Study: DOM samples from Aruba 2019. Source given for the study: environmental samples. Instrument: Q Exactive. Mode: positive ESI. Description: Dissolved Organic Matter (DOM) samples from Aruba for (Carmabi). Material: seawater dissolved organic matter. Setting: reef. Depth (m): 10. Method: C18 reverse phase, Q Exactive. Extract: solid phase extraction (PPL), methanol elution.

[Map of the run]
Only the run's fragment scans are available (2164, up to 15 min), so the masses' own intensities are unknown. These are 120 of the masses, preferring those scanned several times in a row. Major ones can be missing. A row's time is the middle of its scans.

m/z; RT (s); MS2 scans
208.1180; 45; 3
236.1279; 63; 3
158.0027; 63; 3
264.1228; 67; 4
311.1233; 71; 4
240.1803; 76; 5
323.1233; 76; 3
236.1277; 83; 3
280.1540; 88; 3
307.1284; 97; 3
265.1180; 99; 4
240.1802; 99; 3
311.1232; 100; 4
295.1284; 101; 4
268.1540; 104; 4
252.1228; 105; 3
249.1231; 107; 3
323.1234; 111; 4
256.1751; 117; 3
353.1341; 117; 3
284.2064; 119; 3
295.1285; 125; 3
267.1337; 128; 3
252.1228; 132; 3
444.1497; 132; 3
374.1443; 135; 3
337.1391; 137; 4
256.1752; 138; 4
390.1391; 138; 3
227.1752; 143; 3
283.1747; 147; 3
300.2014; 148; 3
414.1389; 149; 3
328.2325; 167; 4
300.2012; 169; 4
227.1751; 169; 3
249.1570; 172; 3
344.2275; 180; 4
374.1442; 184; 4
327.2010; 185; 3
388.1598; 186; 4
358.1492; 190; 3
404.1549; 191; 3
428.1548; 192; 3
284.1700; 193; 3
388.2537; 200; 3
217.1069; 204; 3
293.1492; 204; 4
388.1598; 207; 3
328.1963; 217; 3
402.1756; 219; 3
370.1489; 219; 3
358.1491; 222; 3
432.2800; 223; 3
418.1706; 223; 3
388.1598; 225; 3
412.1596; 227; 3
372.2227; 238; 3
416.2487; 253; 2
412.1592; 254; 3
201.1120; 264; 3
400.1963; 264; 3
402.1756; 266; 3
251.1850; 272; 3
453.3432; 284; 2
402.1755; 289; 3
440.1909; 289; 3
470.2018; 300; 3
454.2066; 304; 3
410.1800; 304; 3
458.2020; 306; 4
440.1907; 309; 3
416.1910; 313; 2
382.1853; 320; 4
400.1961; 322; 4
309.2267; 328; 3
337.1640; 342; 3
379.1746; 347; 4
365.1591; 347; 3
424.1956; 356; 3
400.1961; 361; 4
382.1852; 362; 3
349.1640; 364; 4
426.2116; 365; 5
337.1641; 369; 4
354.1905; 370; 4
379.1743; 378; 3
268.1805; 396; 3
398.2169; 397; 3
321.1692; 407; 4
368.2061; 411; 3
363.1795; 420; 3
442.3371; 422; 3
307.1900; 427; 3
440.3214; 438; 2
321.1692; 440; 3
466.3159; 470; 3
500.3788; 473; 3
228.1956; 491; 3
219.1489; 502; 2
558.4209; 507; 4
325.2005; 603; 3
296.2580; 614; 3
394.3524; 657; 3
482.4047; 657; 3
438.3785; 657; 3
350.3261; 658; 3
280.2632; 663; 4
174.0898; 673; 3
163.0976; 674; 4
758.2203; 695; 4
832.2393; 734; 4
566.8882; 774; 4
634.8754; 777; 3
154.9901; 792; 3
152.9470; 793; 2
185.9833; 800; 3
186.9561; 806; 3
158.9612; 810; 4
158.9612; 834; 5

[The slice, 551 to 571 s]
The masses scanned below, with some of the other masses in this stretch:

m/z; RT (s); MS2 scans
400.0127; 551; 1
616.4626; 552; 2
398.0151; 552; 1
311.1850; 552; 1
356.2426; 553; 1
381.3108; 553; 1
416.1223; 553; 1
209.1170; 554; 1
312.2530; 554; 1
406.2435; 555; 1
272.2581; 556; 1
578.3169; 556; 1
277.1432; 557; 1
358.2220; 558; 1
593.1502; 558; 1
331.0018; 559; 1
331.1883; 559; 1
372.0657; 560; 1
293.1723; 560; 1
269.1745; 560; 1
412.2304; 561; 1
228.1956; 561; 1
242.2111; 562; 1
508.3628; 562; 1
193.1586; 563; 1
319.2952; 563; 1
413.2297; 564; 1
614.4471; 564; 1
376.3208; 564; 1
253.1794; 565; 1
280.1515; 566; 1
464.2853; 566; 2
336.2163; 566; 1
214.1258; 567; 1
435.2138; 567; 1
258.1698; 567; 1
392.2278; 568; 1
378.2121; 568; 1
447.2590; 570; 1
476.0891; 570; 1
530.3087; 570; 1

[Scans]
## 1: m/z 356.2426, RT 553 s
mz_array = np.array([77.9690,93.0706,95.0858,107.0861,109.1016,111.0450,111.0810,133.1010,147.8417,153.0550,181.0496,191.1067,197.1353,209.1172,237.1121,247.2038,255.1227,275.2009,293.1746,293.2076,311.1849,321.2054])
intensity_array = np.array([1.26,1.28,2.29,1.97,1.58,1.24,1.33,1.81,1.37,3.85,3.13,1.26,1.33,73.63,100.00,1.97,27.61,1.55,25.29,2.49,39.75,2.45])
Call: Likely formula C19H30O5 ([M+NH4]+, ion C19H34NO5+).
Peak formulas, by exact mass: 311.1849 = C17H27O5+; 293.1746 = C17H25O4+; 255.1227 = C13H19O5+; 209.1172 = C12H17O3+

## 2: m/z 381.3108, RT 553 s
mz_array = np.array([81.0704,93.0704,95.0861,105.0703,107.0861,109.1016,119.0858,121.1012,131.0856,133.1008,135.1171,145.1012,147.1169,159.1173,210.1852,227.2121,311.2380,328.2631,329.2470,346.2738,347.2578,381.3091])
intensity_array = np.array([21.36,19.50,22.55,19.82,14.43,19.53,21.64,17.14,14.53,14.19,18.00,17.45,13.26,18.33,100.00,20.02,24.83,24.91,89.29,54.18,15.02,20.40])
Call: Tentative composition C22H41N2O3+. A better scan would help confirm this.
Peak formulas, by exact mass: 381.3091 = precursor; 346.2738 = C22H36NO2+; 328.2631 = C22H34NO+; 227.2121 = C13H27N2O+; 210.1852 = C13H24NO+; 159.1173 = C12H15+; 147.1169 = C11H15+; 145.1012 = C11H13+; 135.1171 = C10H15+; 133.1008 = C10H13+; 131.0856 = C10H11+; 121.1012 = C9H13+; 119.0858 = C9H11+; 109.1016 = C8H13+; 107.0861 = C8H11+; 105.0703 = C8H9+; 95.0861 = C7H11+; 93.0704 = C7H9+; 81.0704 = C6H9+

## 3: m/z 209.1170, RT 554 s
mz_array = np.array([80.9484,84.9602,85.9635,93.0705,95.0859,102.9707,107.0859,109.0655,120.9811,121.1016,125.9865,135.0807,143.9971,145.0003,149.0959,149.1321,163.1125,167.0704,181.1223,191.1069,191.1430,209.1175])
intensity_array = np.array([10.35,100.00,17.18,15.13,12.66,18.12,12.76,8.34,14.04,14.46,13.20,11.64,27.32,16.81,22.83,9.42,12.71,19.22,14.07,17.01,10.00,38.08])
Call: Composition C12H17O3+; not identified further.

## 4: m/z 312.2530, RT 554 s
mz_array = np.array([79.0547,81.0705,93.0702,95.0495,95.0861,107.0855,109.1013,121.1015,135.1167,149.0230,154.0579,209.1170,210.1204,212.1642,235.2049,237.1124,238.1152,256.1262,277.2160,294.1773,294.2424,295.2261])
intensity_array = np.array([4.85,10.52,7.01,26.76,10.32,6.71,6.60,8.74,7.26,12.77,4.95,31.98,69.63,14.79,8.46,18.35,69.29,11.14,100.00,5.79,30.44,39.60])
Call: Composition C18H34NO3+; not identified further.

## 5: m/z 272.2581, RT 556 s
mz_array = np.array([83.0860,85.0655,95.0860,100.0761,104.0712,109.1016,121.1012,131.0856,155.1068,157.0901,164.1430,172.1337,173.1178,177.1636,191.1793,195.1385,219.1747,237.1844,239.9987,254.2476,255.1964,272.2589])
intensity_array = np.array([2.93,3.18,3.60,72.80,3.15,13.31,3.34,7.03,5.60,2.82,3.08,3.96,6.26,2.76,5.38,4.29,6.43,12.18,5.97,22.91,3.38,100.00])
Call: Likely formula C16H33NO2 ([M+H]+, ion C16H34NO2+).
Peak formulas, by exact mass: 272.2589 = precursor; 254.2476 = C16H32NO+; 191.1793 = C14H23+; 172.1337 = C9H18NO2+; 121.1012 = C9H13+; 109.1016 = C8H13+; 104.0712 = C4H10NO2+; 100.0761 = C5H10NO+; 95.0860 = C7H11+; 85.0655 = C5H9O+; 83.0860 = C6H11+

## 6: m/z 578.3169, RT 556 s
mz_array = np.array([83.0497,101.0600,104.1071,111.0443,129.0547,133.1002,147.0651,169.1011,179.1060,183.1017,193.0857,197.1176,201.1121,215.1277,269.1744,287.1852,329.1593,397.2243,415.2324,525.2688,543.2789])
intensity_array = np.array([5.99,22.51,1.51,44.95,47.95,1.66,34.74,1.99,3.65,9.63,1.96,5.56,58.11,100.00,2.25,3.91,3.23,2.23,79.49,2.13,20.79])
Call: Likely formula C27H44O12 ([M+NH4]+, ion C27H48NO12+). Likely class: Carboxylic acids and derivatives.
Peak formulas, by exact mass: 415.2324 = C21H35O8+; 215.1277 = C11H19O4+; 201.1121 = C10H17O4+; 197.1176 = C11H17O3+; 183.1017 = C10H15O3+; 147.0651 = C6H11O4+; 129.0547 = C6H9O3+; 111.0443 = C6H7O2+; 101.0600 = C5H9O2+; 83.0497 = C5H7O+

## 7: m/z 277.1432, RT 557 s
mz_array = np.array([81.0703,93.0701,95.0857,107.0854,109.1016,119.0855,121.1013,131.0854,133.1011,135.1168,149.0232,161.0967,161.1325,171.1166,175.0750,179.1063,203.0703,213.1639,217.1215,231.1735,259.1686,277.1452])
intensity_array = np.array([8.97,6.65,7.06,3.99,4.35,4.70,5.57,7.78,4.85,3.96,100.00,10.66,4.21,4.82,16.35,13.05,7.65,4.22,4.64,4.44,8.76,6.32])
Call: Composition C16H21O4+; not identified further.
Peak formulas, by exact mass: 277.1452 = precursor; 203.0703 = C12H11O3+; 179.1063 = C11H15O2+; 175.0750 = C11H11O2+; 171.1166 = C13H15+; 161.1325 = C12H17+; 161.0967 = C11H13O+; 149.0232 = C8H5O3+; 133.1011 = C10H13+; 131.0854 = C10H11+; 121.1013 = C9H13+; 119.0855 = C9H11+; 109.1016 = C8H13+; 95.0857 = C7H11+; 93.0701 = C7H9+; 81.0703 = C6H9+

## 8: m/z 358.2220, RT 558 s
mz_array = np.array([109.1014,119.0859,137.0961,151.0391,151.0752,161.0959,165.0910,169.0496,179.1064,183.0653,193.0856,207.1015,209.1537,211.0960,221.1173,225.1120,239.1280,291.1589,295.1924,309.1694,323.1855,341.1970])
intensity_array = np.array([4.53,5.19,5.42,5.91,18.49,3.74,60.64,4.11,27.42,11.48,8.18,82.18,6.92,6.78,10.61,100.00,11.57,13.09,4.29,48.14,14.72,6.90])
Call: Likely formula C18H28O6 ([M+NH4]+, ion C18H32NO6+).
Peak formulas, by exact mass: 341.1970 = C18H29O6+; 323.1855 = C18H27O5+; 309.1694 = C17H25O5+; 291.1589 = C17H23O4+; 239.1280 = C13H19O4+; 225.1120 = C12H17O4+; 211.0960 = C11H15O4+; 209.1537 = C13H21O2+; 193.0856 = C11H13O3+; 183.0653 = C9H11O4+; 179.1064 = C11H15O2+; 169.0496 = C8H9O4+; 165.0910 = C10H13O2+; 151.0752 = C9H11O2+; 151.0391 = C8H7O3+; 137.0961 = C9H13O+; 119.0859 = C9H11+; 109.1014 = C8H13+

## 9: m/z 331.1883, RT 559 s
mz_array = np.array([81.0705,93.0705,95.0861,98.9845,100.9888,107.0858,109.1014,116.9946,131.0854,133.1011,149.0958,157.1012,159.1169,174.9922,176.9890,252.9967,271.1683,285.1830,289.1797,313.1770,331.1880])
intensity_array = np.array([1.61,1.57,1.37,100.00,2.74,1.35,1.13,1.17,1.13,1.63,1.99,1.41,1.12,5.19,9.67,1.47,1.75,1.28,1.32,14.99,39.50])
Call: Tentative composition C18H28NaO4+.
Peak formulas, by exact mass: 331.1880 = precursor; 313.1770 = C18H26NaO3+

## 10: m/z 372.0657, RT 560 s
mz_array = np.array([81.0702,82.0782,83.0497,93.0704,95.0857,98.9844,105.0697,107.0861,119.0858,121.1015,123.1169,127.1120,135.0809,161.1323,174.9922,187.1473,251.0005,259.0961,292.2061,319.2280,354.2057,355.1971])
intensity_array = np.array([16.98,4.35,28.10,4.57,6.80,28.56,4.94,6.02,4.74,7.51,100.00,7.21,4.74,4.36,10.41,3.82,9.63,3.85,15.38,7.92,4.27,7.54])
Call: Fragments with one fitting formula: 127.1120 C8H15O+, 123.1169 C9H15+, 121.1015 C9H13+, 107.0861 C8H11+, 95.0857 C7H11+, 83.0497 C5H7O+, 81.0702 C6H9+. No formula scored well. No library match.

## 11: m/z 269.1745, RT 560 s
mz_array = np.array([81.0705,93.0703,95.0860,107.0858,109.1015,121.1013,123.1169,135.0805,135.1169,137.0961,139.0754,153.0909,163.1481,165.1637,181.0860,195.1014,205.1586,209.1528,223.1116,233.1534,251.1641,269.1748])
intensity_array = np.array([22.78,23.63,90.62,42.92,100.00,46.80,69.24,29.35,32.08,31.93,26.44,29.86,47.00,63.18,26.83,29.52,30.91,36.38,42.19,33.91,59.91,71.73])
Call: Composition C15H25O4+; not identified further.
Peak formulas, by exact mass: 269.1748 = precursor; 251.1641 = C15H23O3+; 233.1534 = C15H21O2+; 205.1586 = C14H21O+; 195.1014 = C11H15O3+; 181.0860 = C10H13O3+; 165.1637 = C12H21+; 163.1481 = C12H19+; 153.0909 = C9H13O2+; 139.0754 = C8H11O2+; 137.0961 = C9H13O+; 135.1169 = C10H15+; 135.0805 = C9H11O+; 123.1169 = C9H15+; 121.1013 = C9H13+; 109.1015 = C8H13+; 107.0858 = C8H11+; 95.0860 = C7H11+; 93.0703 = C7H9+; 81.0705 = C6H9+

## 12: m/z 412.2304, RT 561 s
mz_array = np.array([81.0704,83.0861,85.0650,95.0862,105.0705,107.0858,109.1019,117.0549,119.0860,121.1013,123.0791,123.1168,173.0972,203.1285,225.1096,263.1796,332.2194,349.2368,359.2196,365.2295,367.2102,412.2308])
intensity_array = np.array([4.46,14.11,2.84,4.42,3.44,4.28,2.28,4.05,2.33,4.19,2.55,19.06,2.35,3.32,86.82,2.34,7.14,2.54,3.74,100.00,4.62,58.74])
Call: Tentative composition C19H35NNaO7+. Another ion of the same compound would help confirm this.
Peak formulas, by exact mass: 412.2308 = precursor; 367.2102 = C18H32NaO6+; 332.2194 = C18H31NNaO3+; 225.1096 = C10H18NaO4+; 123.1168 = C9H15+; 121.1013 = C9H13+; 117.0549 = C5H9O3+; 107.0858 = C8H11+; 95.0862 = C7H11+; 83.0861 = C6H11+; 81.0704 = C6H9+

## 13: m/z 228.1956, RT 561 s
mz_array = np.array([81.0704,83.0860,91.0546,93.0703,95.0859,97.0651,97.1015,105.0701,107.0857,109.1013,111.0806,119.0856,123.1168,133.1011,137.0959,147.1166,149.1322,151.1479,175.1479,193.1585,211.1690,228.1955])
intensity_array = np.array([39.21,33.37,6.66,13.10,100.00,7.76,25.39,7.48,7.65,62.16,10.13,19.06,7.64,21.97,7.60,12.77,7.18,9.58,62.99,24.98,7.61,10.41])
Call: Composition C13H26NO2+; not identified further. Likely class: Fatty Acyls.
Peak formulas, by exact mass: 228.1955 = precursor; 211.1690 = C13H23O2+; 193.1585 = C13H21O+; 175.1479 = C13H19+; 151.1479 = C11H19+; 149.1322 = C11H17+; 147.1166 = C11H15+; 133.1011 = C10H13+; 123.1168 = C9H15+; 119.0856 = C9H11+; 111.0806 = C7H11O+; 109.1013 = C8H13+; 107.0857 = C8H11+; 105.0701 = C8H9+; 97.1015 = C7H13+; 97.0651 = C6H9O+; 95.0859 = C7H11+; 93.0703 = C7H9+; 91.0546 = C7H7+; 83.0860 = C6H11+; 81.0704 = C6H9+

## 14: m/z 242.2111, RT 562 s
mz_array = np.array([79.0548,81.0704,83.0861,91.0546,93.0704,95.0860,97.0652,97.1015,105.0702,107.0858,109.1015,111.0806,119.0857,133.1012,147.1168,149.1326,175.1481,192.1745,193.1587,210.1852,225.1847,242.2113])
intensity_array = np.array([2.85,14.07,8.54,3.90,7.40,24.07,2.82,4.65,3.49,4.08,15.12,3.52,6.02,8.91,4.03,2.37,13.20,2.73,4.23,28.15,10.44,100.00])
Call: Composition C14H28NO2+; not identified further.
Peak formulas, by exact mass: 242.2113 = precursor; 225.1847 = C14H25O2+; 210.1852 = C13H24NO+; 193.1587 = C13H21O+; 192.1745 = C13H22N+; 175.1481 = C13H19+; 149.1326 = C11H17+; 147.1168 = C11H15+; 133.1012 = C10H13+; 119.0857 = C9H11+; 111.0806 = C7H11O+; 109.1015 = C8H13+; 107.0858 = C8H11+; 105.0702 = C8H9+; 97.1015 = C7H13+; 97.0652 = C6H9O+; 95.0860 = C7H11+; 93.0704 = C7H9+; 91.0546 = C7H7+; 83.0861 = C6H11+; 81.0704 = C6H9+; 79.0548 = C6H7+

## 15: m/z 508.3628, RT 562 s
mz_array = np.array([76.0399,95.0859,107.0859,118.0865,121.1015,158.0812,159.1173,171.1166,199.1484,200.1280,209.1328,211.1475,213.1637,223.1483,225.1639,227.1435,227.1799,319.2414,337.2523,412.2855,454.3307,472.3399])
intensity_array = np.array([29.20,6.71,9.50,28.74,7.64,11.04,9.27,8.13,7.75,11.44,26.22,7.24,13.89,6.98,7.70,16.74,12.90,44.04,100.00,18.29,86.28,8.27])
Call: Composition C29H50NO6+; not identified further. Likely class: Steroids and steroid derivatives.
Peak formulas, by exact mass: 454.3307 = C26H46O6+•; 412.2855 = C26H38NO3+; 227.1799 = C17H23+; 227.1435 = C16H19O+; 225.1639 = C17H21+; 223.1483 = C17H19+; 213.1637 = C16H21+; 211.1475 = C16H19+; 209.1328 = C16H17+; 200.1280 = C10H18NO3+; 199.1484 = C15H19+; 171.1166 = C13H15+; 159.1173 = C12H15+; 158.0812 = C7H12NO3+; 121.1015 = C9H13+; 118.0865 = C5H12NO2+; 107.0859 = C8H11+; 95.0859 = C7H11+; 76.0399 = C2H6NO2+

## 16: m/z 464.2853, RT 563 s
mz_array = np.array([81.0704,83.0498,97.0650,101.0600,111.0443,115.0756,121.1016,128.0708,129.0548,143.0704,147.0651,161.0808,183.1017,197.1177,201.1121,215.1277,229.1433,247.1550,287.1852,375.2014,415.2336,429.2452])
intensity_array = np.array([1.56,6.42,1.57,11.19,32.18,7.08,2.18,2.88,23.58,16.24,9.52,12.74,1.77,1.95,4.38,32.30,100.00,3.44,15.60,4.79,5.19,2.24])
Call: Likely formula C22H38O9 ([M+NH4]+, ion C22H42NO9+).
Peak formulas, by exact mass: 415.2336 = C21H35O8+; 375.2014 = C18H31O8+; 287.1852 = C15H27O5+; 229.1433 = C12H21O4+; 215.1277 = C11H19O4+; 201.1121 = C10H17O4+; 161.0808 = C7H13O4+; 147.0651 = C6H11O4+; 143.0704 = C7H11O3+; 129.0548 = C6H9O3+; 115.0756 = C6H11O2+; 111.0443 = C6H7O2+; 101.0600 = C5H9O2+; 83.0498 = C5H7O+

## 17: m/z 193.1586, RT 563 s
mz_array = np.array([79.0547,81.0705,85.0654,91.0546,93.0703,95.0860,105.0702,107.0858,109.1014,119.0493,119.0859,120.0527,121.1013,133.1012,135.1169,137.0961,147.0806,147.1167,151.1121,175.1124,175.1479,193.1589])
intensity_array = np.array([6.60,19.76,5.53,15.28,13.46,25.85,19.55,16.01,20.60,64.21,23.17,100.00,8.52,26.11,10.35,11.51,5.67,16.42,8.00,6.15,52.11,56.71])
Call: Composition C13H21O+; not identified further. May be an in-source fragment.
Peak formulas, by exact mass: 193.1589 = precursor; 175.1479 = C13H19+; 151.1121 = C10H15O+; 147.1167 = C11H15+; 137.0961 = C9H13O+; 135.1169 = C10H15+; 133.1012 = C10H13+; 121.1013 = C9H13+; 119.0859 = C9H11+; 109.1014 = C8H13+; 107.0858 = C8H11+; 105.0702 = C8H9+; 95.0860 = C7H11+; 93.0703 = C7H9+; 91.0546 = C7H7+; 85.0654 = C5H9O+; 81.0705 = C6H9+; 79.0547 = C6H7+

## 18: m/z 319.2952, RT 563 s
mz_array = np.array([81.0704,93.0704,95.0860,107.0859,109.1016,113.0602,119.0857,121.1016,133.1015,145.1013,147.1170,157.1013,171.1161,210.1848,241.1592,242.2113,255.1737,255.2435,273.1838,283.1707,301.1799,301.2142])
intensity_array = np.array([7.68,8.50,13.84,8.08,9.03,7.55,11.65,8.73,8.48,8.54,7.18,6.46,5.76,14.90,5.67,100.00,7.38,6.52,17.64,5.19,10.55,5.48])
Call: Fragments with one fitting formula: 119.0857 C9H11+, 113.0602 C6H9O2+, 109.1016 C8H13+, 107.0859 C8H11+, 95.0860 C7H11+, 93.0704 C7H9+, 81.0704 C6H9+. Ranked ion formulas (unconfirmed): C17H39N2O3+ 0.15. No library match.

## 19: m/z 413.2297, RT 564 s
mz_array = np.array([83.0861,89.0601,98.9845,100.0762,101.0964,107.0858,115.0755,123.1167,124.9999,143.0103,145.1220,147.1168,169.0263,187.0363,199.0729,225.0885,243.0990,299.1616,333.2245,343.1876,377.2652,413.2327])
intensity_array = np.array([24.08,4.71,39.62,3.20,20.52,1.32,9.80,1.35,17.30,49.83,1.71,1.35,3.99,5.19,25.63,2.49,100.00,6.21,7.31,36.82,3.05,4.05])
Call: Likely formula C18H37O8P ([M+H]+, ion C18H38O8P+). Likely class: Organic phosphoric acids and derivatives.
Peak formulas, by exact mass: 413.2327 = precursor; 343.1876 = C14H32O7P+; 299.1616 = C12H28O6P+; 243.0990 = C8H20O6P+; 199.0729 = C6H16O5P+; 187.0363 = C4H12O6P+; 143.0103 = C2H8O5P+; 124.9999 = C2H6O4P+; 115.0755 = C6H11O2+; 101.0964 = C6H13O+; 98.9845 = H4O4P+; 89.0601 = C4H9O2+; 83.0861 = C6H11+
Structure candidates for C18H37O8P [M+H]+, most likely first: bis(2-butoxyethyl) 2-(4-oxobutoxy)ethyl phosphate, CCCCOCCOP(=O)(OCCOCCCC)OCCOCCCC=O 0.07; CCCCOCCOP(=O)(OCCOCCCC)OCCOCCC(C)=O (in silico) 0.07; none of these 0.86

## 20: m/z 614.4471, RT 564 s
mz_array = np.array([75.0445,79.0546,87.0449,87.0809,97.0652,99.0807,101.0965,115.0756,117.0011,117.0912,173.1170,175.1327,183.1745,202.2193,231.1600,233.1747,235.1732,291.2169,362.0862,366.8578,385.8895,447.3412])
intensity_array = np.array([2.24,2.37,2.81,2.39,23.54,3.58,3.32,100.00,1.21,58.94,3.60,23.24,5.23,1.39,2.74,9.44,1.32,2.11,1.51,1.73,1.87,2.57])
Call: Likely formula C30H60O11 ([M+NH4]+, ion C30H64NO11+). Likely class: Organooxygen compounds.
Peak formulas, by exact mass: 233.1747 = C12H25O4+; 183.1745 = C12H23O+; 175.1327 = C9H19O3+; 117.0912 = C6H13O2+; 115.0756 = C6H11O2+; 97.0652 = C6H9O+
Structure candidates for C30H60O11 [M+NH4]+, most likely first: CC(O)COC(C)COC(C)COC(C)COC(C)COC(C)COC(C)COC(C)COC(C)COCC1CO1 (in silico) 0.14; CC(CO)OCC(C)OCC(C)OCC(C)OCC(C)OCC(C)OCC(C)OCC(C)OCC(C)OCC1CO1 (in silico) 0.03; none of these 0.83

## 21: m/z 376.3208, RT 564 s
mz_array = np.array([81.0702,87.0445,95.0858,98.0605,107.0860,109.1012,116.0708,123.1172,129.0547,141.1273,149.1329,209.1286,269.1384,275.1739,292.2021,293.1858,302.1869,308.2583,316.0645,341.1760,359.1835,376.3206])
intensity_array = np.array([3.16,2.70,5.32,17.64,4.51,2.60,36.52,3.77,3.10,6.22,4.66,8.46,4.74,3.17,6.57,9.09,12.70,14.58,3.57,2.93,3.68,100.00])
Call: Tentative composition C24H42NO2+.
Peak formulas, by exact mass: 376.3206 = precursor; 308.2583 = C19H34NO2+; 149.1329 = C11H17+; 141.1273 = C9H17O+; 123.1172 = C9H15+; 116.0708 = C5H10NO2+; 109.1012 = C8H13+; 107.0860 = C8H11+; 98.0605 = C5H8NO+; 95.0858 = C7H11+; 87.0445 = C4H7O2+; 81.0702 = C6H9+

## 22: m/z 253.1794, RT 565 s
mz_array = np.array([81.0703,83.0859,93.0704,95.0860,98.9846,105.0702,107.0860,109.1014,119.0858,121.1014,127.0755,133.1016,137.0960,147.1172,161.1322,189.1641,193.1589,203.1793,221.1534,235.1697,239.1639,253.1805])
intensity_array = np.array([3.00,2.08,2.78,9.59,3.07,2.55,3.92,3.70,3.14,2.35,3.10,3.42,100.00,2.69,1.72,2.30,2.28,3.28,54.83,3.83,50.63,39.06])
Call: Composition C15H25O3+; not identified further.
Peak formulas, by exact mass: 253.1805 = precursor; 239.1639 = C14H23O3+; 221.1534 = C14H21O2+; 137.0960 = C9H13O+; 95.0860 = C7H11+

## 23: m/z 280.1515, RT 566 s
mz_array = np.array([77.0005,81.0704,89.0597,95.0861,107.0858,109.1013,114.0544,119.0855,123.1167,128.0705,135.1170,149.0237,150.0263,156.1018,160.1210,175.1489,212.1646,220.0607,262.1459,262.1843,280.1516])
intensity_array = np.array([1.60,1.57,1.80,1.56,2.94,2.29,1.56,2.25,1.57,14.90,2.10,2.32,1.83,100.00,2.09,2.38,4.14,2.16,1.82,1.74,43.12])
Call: Likely formula C13H23NO4 ([M+Na]+, ion C13H23NNaO4+). Another ion of the same compound would help confirm this.
Peak formulas, by exact mass: 280.1516 = precursor; 212.1646 = C12H22NO2+; 156.1018 = C8H14NO2+; 128.0705 = C6H10NO2+

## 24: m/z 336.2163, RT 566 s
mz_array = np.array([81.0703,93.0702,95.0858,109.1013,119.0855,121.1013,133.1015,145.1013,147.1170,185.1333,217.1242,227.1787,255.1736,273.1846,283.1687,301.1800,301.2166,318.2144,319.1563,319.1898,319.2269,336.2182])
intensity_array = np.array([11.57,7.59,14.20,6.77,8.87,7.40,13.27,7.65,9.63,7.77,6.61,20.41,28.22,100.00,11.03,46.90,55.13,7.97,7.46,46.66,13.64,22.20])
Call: Likely formula C19H26O4 ([M+NH4]+, ion C19H30NO4+).
Peak formulas, by exact mass: 336.2182 = precursor; 319.1898 = C19H27O4+; 301.1800 = C19H25O3+; 283.1687 = C19H23O2+; 273.1846 = C18H25O2+; 185.1333 = C14H17+; 147.1170 = C11H15+; 145.1013 = C11H13+; 133.1015 = C10H13+; 121.1013 = C9H13+; 119.0855 = C9H11+; 109.1013 = C8H13+; 95.0858 = C7H11+; 93.0702 = C7H9+; 81.0703 = C6H9+

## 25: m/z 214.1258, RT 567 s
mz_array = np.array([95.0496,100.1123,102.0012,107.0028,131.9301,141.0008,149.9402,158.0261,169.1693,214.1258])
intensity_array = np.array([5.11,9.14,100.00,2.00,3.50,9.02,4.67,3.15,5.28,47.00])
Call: Best structure, with high confidence: Octhilinone, CCCCCCCCn1sccc1=O (C11H19NOS, [M+H]+).
Peak formulas, by exact mass: 214.1258 = precursor; 102.0012 = C3H4NOS+; 100.1123 = C6H14N+; 95.0496 = C6H7O+
Structure candidates for C11H19NOS [M+H]+, most likely first: Octhilinone, CCCCCCCCn1sccc1=O 0.91; none of these 0.09

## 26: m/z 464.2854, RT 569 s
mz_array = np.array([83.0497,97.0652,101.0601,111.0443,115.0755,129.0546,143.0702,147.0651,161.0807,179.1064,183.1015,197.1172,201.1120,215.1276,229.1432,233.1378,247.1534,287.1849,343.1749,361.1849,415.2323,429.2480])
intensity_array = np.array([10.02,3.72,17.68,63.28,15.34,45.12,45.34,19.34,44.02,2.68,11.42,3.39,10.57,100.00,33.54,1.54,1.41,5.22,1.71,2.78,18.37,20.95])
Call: Likely formula C22H38O9 ([M+NH4]+, ion C22H42NO9+).
Peak formulas, by exact mass: 429.2480 = C22H37O8+; 415.2323 = C21H35O8+; 287.1849 = C15H27O5+; 229.1432 = C12H21O4+; 215.1276 = C11H19O4+; 201.1120 = C10H17O4+; 183.1015 = C10H15O3+; 161.0807 = C7H13O4+; 147.0651 = C6H11O4+; 143.0702 = C7H11O3+; 129.0546 = C6H9O3+; 115.0755 = C6H11O2+; 111.0443 = C6H7O2+; 101.0601 = C5H9O2+; 83.0497 = C5H7O+

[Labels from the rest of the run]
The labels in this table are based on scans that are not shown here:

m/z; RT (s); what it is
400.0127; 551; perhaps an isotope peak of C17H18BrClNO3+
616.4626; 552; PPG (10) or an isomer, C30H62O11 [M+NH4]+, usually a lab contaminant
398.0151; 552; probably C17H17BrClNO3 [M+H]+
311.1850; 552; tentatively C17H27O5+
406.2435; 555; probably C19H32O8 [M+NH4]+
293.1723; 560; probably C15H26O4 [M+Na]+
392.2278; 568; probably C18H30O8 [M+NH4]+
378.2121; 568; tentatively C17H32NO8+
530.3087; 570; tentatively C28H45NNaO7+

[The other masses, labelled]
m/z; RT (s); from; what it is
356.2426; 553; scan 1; probably C19H30O5 [M+NH4]+
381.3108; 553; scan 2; tentatively C22H41N2O3+
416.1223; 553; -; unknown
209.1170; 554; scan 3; probably C12H17O3+
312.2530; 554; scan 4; probably C18H34NO3+
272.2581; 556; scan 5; probably C16H33NO2 [M+H]+
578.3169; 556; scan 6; probably C27H44O12 [M+NH4]+
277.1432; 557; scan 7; C16H21O4+
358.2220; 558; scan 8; probably C18H28O6 [M+NH4]+
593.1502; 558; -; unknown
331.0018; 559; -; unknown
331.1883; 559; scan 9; tentatively C18H28NaO4+
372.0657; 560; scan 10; unknown
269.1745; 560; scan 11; C15H25O4+
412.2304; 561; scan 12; tentatively C19H35NNaO7+
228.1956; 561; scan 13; C13H26NO2+
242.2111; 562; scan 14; C14H28NO2+
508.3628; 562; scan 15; C29H50NO6+
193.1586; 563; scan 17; C13H21O+
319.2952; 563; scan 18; unknown
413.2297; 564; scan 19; probably C18H37O8P [M+H]+
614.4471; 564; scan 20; probably C30H60O11 [M+NH4]+
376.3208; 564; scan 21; tentatively C24H42NO2+
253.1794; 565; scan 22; C15H25O3+
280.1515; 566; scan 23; probably C13H23NO4 [M+Na]+
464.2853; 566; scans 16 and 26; probably C22H38O9 [M+NH4]+
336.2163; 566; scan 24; probably C19H26O4 [M+NH4]+
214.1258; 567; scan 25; Octhilinone, C11H19NOS [M+H]+, usually a lab contaminant
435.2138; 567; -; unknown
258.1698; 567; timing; probably [M+H]+ of the molecule that gives 280.1515 (C13H23NO4)
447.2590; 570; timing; probably [M+H]+ of the molecule that gives 464.2853 (C22H38O9)
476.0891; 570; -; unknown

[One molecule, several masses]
- At 566 s, 2 masses probably come from one molecule, C13H23NO4: 280.1515 [M+Na]+ and 258.1698 [M+H]+.
- At 566 s, 2 masses probably come from one molecule, C22H38O9: 464.2853 [M+NH4]+ and 447.2590 [M+H]+.